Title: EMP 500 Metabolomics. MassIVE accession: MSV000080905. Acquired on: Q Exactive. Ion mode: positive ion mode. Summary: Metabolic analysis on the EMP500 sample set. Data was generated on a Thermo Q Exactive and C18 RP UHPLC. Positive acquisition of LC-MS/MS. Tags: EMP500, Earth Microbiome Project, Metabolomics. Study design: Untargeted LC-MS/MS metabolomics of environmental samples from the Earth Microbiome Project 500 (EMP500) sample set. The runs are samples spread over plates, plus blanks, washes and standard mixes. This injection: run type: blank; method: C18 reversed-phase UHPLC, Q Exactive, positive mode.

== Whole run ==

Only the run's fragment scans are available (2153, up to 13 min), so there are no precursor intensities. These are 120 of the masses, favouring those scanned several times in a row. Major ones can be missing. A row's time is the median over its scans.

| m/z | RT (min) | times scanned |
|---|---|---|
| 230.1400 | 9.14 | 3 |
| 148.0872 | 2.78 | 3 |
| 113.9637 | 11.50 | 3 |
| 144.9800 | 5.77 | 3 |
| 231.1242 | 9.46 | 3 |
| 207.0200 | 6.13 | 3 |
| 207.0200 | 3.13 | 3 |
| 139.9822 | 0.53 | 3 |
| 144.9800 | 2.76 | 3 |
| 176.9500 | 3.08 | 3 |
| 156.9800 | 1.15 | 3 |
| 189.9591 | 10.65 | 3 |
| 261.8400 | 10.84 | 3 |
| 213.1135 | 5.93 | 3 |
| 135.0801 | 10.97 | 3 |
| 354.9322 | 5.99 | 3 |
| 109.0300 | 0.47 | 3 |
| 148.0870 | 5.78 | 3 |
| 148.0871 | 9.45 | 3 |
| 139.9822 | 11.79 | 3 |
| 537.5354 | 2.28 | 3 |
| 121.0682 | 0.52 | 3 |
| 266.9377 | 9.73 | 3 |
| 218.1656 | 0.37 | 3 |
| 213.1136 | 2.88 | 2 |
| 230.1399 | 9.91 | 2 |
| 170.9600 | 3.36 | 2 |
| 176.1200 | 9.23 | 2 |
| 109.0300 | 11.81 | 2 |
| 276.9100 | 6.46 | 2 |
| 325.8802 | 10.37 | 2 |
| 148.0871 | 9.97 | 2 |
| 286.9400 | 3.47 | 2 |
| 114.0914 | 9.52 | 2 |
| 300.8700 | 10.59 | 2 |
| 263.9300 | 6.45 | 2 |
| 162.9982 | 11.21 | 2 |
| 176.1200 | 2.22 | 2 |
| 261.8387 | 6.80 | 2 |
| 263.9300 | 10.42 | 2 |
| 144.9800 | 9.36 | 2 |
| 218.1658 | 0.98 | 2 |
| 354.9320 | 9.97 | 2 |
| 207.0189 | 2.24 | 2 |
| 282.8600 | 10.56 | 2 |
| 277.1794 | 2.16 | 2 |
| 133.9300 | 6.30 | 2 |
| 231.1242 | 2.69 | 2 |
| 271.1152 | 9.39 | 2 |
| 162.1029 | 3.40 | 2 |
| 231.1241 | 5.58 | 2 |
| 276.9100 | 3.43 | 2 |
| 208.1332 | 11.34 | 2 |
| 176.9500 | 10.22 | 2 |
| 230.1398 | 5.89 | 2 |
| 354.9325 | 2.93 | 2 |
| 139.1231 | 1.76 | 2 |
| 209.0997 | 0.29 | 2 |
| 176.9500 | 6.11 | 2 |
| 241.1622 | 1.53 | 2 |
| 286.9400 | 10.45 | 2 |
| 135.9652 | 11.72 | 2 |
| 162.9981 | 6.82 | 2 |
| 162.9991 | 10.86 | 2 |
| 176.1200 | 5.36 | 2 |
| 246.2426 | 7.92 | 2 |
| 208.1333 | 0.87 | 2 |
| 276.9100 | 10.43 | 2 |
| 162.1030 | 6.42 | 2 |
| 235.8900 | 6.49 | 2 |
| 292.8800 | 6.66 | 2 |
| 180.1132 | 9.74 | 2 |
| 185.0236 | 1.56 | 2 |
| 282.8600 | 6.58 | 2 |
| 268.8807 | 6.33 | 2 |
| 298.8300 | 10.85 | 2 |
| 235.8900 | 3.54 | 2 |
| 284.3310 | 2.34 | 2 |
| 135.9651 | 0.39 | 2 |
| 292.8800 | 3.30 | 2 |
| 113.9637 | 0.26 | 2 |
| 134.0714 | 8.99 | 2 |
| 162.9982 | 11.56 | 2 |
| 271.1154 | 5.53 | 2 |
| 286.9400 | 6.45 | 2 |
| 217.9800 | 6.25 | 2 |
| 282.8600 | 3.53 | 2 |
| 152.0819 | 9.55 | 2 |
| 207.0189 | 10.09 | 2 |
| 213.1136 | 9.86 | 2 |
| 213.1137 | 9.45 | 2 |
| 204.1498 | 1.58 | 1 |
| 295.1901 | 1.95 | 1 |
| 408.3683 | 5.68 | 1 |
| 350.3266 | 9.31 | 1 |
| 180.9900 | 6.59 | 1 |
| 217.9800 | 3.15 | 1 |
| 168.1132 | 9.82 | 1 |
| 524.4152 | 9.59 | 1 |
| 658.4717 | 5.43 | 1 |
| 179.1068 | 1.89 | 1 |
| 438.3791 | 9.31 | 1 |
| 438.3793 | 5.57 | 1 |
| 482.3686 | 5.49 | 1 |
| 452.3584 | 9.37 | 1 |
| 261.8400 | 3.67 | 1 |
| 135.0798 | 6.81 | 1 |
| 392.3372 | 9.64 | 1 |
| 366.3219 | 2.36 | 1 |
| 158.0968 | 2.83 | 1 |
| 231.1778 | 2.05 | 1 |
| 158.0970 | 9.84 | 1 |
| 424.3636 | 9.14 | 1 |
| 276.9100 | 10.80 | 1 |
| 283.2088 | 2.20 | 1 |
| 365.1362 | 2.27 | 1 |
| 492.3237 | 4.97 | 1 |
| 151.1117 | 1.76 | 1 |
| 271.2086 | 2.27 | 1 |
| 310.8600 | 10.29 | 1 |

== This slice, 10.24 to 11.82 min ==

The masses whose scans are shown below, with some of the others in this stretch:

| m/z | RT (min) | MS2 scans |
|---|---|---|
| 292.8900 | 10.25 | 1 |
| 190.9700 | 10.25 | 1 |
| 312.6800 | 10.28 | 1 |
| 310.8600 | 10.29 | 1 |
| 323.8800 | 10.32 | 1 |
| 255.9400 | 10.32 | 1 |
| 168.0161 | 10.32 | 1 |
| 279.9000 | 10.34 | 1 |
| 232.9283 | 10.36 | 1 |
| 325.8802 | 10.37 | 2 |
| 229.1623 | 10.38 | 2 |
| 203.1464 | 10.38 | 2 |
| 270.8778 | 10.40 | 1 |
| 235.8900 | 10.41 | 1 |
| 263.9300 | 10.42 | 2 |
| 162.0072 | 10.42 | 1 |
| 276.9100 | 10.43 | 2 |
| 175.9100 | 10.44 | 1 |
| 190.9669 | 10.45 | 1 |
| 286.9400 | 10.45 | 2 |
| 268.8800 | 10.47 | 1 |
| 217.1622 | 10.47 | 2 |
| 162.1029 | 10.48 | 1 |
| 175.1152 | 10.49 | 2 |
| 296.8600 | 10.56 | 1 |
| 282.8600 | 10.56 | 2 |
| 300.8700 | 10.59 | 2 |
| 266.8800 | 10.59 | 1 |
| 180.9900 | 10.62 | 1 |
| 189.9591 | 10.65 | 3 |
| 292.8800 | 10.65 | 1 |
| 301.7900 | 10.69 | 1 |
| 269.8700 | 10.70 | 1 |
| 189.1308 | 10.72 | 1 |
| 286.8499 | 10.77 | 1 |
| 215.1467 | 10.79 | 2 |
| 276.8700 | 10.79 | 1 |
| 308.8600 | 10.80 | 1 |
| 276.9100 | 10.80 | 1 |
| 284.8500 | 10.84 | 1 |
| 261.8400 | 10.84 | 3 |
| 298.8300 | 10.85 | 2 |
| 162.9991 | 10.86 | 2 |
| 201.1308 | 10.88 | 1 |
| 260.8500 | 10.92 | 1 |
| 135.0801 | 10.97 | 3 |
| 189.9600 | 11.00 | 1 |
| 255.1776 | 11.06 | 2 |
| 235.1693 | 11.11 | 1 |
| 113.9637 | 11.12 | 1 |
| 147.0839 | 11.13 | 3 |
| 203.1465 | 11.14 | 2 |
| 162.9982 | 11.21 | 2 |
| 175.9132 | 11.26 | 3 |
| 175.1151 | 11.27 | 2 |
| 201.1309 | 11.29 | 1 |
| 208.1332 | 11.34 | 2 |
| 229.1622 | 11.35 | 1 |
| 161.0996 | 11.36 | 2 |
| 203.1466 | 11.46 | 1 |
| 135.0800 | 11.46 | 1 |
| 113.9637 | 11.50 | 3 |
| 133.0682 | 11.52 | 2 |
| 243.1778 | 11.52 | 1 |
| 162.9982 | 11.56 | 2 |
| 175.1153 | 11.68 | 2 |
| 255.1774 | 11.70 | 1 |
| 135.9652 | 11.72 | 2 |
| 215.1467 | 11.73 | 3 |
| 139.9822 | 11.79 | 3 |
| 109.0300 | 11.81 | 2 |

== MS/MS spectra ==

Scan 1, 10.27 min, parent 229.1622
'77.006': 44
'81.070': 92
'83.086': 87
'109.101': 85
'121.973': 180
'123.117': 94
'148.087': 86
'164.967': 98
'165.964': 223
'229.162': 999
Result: Ion formula probably C13H25OS+. The call may need more than this one scan.

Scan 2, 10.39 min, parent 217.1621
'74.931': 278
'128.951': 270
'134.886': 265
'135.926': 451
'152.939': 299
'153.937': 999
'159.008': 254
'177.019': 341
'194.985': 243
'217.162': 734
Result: Ion formula probably C12H25OS+. The call may need more than this one scan. Some main peaks are unassigned, so the spectrum may be mixed.

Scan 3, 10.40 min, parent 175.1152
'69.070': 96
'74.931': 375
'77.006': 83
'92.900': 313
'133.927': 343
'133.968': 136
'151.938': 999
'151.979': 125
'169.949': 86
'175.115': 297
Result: Ion formula probably C9H19OS+. The call may need more than this one scan. Some main peaks are unassigned, so the spectrum may be mixed.

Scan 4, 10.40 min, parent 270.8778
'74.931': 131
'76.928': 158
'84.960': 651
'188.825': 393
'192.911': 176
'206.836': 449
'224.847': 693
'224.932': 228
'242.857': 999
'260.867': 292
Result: Likely inorganic or metal-containing ion. (p = 0.80)

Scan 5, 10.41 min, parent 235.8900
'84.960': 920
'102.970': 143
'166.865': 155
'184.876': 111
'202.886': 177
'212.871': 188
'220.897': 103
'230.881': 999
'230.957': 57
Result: Likely inorganic or metal-containing ion. (p = 0.80)

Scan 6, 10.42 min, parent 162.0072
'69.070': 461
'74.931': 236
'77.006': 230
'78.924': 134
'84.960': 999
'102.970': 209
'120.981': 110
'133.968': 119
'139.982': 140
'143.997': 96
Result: Likely metal adduct ion. (p = 0.58)

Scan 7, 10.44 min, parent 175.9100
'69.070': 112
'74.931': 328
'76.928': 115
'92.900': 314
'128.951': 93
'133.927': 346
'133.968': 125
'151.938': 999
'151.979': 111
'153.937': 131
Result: Likely inorganic or metal-containing ion. (p = 0.80)

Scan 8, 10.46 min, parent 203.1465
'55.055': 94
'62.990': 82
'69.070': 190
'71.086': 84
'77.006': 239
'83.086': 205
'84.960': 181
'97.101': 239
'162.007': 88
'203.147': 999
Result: Ion C11H23OS+, likely [M+H]+ of C11H22OS; structure open. (p = 0.73)

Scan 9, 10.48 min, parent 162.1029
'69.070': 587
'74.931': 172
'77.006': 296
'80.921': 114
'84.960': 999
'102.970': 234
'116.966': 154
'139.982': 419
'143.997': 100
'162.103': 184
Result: By mass alone: 69.070 C5H9+.

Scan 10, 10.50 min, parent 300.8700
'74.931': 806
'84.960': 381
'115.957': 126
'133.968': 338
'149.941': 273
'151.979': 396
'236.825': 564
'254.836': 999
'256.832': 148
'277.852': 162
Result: Likely inorganic or metal-containing ion. (p = 0.80)

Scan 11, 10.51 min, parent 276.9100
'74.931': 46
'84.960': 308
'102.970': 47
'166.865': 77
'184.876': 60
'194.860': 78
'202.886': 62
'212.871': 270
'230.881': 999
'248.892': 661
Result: Likely inorganic or metal-containing ion. (p = 0.80)

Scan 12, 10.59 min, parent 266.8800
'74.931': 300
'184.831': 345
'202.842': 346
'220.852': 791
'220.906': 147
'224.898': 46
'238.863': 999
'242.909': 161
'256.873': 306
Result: Likely inorganic or metal-containing ion. (p = 0.80)

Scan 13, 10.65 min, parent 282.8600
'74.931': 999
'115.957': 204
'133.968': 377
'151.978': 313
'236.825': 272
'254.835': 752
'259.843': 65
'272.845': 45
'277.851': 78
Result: Likely inorganic or metal-containing ion. (p = 0.80)

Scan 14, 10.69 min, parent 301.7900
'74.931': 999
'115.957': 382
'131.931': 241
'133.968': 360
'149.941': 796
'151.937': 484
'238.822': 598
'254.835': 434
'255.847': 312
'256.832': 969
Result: Likely inorganic or metal-containing ion. (p = 0.65)

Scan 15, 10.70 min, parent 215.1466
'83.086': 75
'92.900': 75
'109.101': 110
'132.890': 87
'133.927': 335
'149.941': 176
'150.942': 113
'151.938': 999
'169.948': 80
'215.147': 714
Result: Ion formula probably C12H23OS+. The call may need more than this one scan. Some main peaks are unassigned, so the spectrum may be mixed.

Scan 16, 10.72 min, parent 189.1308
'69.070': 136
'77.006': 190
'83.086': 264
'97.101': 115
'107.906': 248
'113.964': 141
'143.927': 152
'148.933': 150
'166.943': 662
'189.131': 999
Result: Ion C10H21OS+, likely [M+H]+ of C10H20OS; structure open.

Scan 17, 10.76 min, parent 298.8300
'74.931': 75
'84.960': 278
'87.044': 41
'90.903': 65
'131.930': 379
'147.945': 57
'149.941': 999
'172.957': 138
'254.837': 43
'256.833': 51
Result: Likely inorganic or metal-containing ion. (p = 0.80)

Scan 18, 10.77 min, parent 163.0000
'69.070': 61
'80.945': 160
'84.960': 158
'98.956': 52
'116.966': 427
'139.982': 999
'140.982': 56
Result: Likely inorganic or metal-containing ion. (p = 0.80)

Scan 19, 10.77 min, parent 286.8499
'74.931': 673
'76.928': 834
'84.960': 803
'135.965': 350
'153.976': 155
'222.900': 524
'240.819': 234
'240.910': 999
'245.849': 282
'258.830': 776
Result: Likely inorganic or metal-containing ion. (p = 0.80)

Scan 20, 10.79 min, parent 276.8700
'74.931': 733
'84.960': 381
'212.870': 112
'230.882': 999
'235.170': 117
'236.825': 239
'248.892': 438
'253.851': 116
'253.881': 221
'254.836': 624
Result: Likely inorganic or metal-containing ion. (p = 0.80)

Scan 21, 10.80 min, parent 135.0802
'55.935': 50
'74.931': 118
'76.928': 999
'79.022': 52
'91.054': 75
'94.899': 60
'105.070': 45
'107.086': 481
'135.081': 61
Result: Mass differences fit CO to 107.086. By mass alone: 107.086 C8H11+, 91.054 C7H7+.

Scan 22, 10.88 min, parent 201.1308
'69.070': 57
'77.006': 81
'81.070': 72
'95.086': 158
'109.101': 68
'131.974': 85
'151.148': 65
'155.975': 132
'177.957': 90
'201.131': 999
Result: Assigned ions: 95.086 C7H11+, 81.070 C6H9+, 77.006 C2H5OS+. Ion formula probably C11H21OS+. (p = 0.88)

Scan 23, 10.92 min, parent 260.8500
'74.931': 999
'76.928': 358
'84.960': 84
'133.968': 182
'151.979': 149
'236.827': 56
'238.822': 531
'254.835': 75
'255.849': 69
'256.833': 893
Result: Likely inorganic or metal-containing ion. (p = 0.80)

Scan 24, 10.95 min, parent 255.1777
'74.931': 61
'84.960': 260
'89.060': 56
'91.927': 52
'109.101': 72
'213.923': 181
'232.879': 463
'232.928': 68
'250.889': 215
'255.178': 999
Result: By mass alone: 109.101 C8H13+.

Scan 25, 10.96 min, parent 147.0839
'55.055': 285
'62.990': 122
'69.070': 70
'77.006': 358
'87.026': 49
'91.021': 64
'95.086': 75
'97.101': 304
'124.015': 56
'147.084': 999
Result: Mass differences fit C4H8 to 91.021. Ion C7H15OS+, likely [M+H]+ of C7H14OS; structure open. (p = 0.85)

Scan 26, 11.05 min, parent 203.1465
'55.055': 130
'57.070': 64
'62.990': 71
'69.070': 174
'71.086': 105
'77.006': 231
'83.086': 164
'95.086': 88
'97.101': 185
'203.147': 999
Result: Fragments: 97.101 C7H13+, 83.086 C6H11+, 77.006 C2H5OS+, 71.086 C5H11+, 69.070 C5H9+, 55.055 C4H7+. Ion C11H23OS+, likely [M+H]+ of C11H22OS; structure open. (p = 0.75)

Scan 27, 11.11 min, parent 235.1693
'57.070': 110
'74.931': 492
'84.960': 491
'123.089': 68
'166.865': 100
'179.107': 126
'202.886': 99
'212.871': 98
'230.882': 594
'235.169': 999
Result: Mass differences fit C4H8 to 179.107. Ion formula probably C15H23O2+. Some main peaks are unassigned, so the spectrum may be mixed.

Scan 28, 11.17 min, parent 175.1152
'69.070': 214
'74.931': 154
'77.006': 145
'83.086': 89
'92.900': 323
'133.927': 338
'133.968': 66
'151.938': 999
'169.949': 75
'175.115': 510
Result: Ion formula probably C9H19OS+. Some main peaks are unassigned, so the spectrum may be mixed.

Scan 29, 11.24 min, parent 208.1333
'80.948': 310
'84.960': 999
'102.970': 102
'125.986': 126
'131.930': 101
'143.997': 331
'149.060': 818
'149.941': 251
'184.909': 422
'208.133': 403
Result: Mass differences fit C3H9N to 149.060. Ion formula probably C12H18NO2+. Some main peaks are unassigned, so the spectrum may be mixed.

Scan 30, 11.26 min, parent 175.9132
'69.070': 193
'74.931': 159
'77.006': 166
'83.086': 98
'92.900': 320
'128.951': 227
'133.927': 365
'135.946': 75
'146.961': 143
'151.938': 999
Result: Likely inorganic or metal-containing ion. (p = 0.80)

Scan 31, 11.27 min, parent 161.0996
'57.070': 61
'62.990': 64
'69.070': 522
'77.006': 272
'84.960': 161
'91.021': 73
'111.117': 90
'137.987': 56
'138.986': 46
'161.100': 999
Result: Assigned ions: 77.006 C2H5OS+, 69.070 C5H9+. Ion C8H17OS+, likely [M+H]+ of C8H16OS; structure open. (p = 0.80).
Candidates for C8H16OS [M+H]+, with the chance of each:
- 1-sulfinyloctane, CCCCCCCC=S=O, p=41%
- none of these, p=59%

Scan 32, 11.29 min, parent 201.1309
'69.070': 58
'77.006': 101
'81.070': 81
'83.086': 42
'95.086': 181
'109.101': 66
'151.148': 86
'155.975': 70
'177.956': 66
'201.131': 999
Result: Composition C11H21OS+; not identified further. (p = 0.99)

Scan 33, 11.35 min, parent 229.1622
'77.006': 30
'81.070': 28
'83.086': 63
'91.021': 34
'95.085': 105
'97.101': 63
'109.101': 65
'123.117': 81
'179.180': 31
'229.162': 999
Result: Ion C13H25OS+, likely [M+H]+ of C13H24OS; structure open. (p = 0.80)

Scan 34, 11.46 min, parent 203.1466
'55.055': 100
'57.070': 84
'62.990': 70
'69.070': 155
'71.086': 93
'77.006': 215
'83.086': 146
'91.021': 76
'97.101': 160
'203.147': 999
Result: Peaks explained: 97.101 C7H13+, 83.086 C6H11+, 77.006 C2H5OS+, 69.070 C5H9+. Ion C11H23OS+, likely [M+H]+ of C11H22OS; structure open. (p = 0.75)

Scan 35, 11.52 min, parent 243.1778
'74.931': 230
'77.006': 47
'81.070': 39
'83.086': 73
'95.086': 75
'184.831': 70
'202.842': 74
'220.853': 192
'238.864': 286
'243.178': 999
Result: By mass alone: 95.086 C7H11+, 83.086 C6H11+, 81.070 C6H9+.

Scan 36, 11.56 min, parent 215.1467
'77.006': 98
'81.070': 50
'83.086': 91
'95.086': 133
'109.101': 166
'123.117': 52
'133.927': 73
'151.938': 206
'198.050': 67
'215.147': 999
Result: Ion formula probably C12H23OS+. The call may need more than this one scan. (p = 0.84)

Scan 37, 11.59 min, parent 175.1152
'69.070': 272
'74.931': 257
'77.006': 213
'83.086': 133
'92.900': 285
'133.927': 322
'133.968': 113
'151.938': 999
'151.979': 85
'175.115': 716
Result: Ion formula probably C9H19OS+. Some main peaks are unassigned, so the spectrum may be mixed.

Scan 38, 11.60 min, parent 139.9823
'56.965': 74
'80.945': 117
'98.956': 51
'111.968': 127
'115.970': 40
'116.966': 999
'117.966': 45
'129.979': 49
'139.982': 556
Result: Likely inorganic or metal-containing ion. (p = 0.80)

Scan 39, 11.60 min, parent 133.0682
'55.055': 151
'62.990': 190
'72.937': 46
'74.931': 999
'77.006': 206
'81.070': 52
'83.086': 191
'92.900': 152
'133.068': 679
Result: Mass differences fit C4H8 to 77.006. Ion formula probably C6H13OS+.

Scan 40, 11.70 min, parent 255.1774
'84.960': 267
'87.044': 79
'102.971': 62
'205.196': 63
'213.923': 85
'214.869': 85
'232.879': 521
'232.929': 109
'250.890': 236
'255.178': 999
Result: Unassigned.

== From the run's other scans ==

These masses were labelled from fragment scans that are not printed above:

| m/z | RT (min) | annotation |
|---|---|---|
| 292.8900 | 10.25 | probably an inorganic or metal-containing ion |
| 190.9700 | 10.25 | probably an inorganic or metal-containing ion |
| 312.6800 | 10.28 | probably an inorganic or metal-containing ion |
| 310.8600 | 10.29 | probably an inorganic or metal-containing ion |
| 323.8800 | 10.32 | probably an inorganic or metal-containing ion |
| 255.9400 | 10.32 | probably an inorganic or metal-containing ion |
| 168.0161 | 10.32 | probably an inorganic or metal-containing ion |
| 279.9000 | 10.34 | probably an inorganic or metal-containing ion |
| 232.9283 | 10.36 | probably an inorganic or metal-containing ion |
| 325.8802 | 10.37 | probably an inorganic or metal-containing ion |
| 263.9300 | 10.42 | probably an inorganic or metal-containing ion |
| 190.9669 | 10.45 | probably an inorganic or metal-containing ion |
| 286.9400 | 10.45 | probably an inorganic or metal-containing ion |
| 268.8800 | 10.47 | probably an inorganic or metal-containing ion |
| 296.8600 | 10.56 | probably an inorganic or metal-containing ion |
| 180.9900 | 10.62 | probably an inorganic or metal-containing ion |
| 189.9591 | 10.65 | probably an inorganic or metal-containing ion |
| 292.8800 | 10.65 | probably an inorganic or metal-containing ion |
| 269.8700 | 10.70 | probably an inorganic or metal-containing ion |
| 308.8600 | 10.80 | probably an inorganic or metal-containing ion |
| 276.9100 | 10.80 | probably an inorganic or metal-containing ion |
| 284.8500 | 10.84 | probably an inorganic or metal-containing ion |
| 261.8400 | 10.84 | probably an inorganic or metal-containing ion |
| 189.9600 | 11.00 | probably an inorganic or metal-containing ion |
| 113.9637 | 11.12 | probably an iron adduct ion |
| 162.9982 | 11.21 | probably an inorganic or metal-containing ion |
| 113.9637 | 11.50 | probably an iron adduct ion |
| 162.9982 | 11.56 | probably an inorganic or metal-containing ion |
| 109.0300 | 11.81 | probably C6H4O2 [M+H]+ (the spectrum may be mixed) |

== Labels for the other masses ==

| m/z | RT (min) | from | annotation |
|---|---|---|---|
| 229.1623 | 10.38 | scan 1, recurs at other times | tentatively C13H25OS+ (perhaps background, or a peak's tail) |
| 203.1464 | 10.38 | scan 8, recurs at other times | probably C11H22OS [M+H]+ (perhaps background, or a peak's tail) |
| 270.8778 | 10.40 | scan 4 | probably an inorganic or metal-containing ion |
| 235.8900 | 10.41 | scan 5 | probably an inorganic or metal-containing ion |
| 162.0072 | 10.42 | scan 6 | probably a metal adduct ion |
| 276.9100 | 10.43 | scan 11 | probably an inorganic or metal-containing ion |
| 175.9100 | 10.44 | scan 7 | probably an inorganic or metal-containing ion |
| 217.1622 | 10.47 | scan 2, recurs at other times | tentatively C12H25OS+ (the spectrum may be mixed) (perhaps background, or a peak's tail) |
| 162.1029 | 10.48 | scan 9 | not assigned |
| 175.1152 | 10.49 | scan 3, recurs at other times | tentatively C9H19OS+ (the spectrum may be mixed) (perhaps background, or a peak's tail) |
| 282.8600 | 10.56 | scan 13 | probably an inorganic or metal-containing ion |
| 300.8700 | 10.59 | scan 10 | probably an inorganic or metal-containing ion |
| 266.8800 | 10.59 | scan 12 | probably an inorganic or metal-containing ion |
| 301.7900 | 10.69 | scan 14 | probably an inorganic or metal-containing ion |
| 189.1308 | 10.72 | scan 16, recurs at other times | probably C10H20OS [M+H]+ (perhaps background, or a peak's tail) |
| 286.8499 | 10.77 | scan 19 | probably an inorganic or metal-containing ion |
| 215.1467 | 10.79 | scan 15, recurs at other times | tentatively C12H23OS+ (the spectrum may be mixed) (perhaps background, or a peak's tail) |
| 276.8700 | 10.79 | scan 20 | probably an inorganic or metal-containing ion |
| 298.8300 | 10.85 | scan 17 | probably an inorganic or metal-containing ion |
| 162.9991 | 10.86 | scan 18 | probably an inorganic or metal-containing ion |
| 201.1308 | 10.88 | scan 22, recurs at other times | tentatively C11H21OS+ (perhaps background, or a peak's tail) |
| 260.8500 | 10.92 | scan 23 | probably an inorganic or metal-containing ion |
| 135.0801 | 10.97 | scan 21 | not assigned |
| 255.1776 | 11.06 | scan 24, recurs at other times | not assigned (perhaps background, or a peak's tail) |
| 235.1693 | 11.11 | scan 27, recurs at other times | tentatively C15H23O2+ (the spectrum may be mixed) (perhaps background, or a peak's tail) |
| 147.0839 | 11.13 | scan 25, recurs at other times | probably C7H14OS [M+H]+ (perhaps background, or a peak's tail) |
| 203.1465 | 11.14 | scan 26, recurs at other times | probably C11H22OS [M+H]+ (perhaps background, or a peak's tail) |
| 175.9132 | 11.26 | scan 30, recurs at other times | probably an inorganic or metal-containing ion (perhaps background, or a peak's tail) |
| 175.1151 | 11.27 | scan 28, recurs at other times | tentatively C9H19OS+ (the spectrum may be mixed) (perhaps background, or a peak's tail) |
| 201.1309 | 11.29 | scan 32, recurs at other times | C11H21OS+ (perhaps background, or a peak's tail) |
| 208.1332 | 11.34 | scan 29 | tentatively C12H18NO2+ (the spectrum may be mixed) |
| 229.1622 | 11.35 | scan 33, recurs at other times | probably C13H24OS [M+H]+ (perhaps background, or a peak's tail) |
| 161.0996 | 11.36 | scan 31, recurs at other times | probably C8H16OS [M+H]+ (perhaps background, or a peak's tail) |
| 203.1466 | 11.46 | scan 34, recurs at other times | probably C11H22OS [M+H]+ (perhaps background, or a peak's tail) |
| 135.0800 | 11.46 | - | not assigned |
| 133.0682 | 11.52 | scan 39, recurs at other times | tentatively C6H13OS+ (perhaps background, or a peak's tail) |
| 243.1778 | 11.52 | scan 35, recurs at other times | not assigned (perhaps background, or a peak's tail) |
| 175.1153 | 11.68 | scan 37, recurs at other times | tentatively C9H19OS+ (the spectrum may be mixed) (perhaps background, or a peak's tail) |
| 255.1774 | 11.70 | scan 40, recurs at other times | not assigned (perhaps background, or a peak's tail) |
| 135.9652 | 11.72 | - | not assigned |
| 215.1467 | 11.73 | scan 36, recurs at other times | tentatively C12H23OS+ (perhaps background, or a peak's tail) |
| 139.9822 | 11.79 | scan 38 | probably an inorganic or metal-containing ion |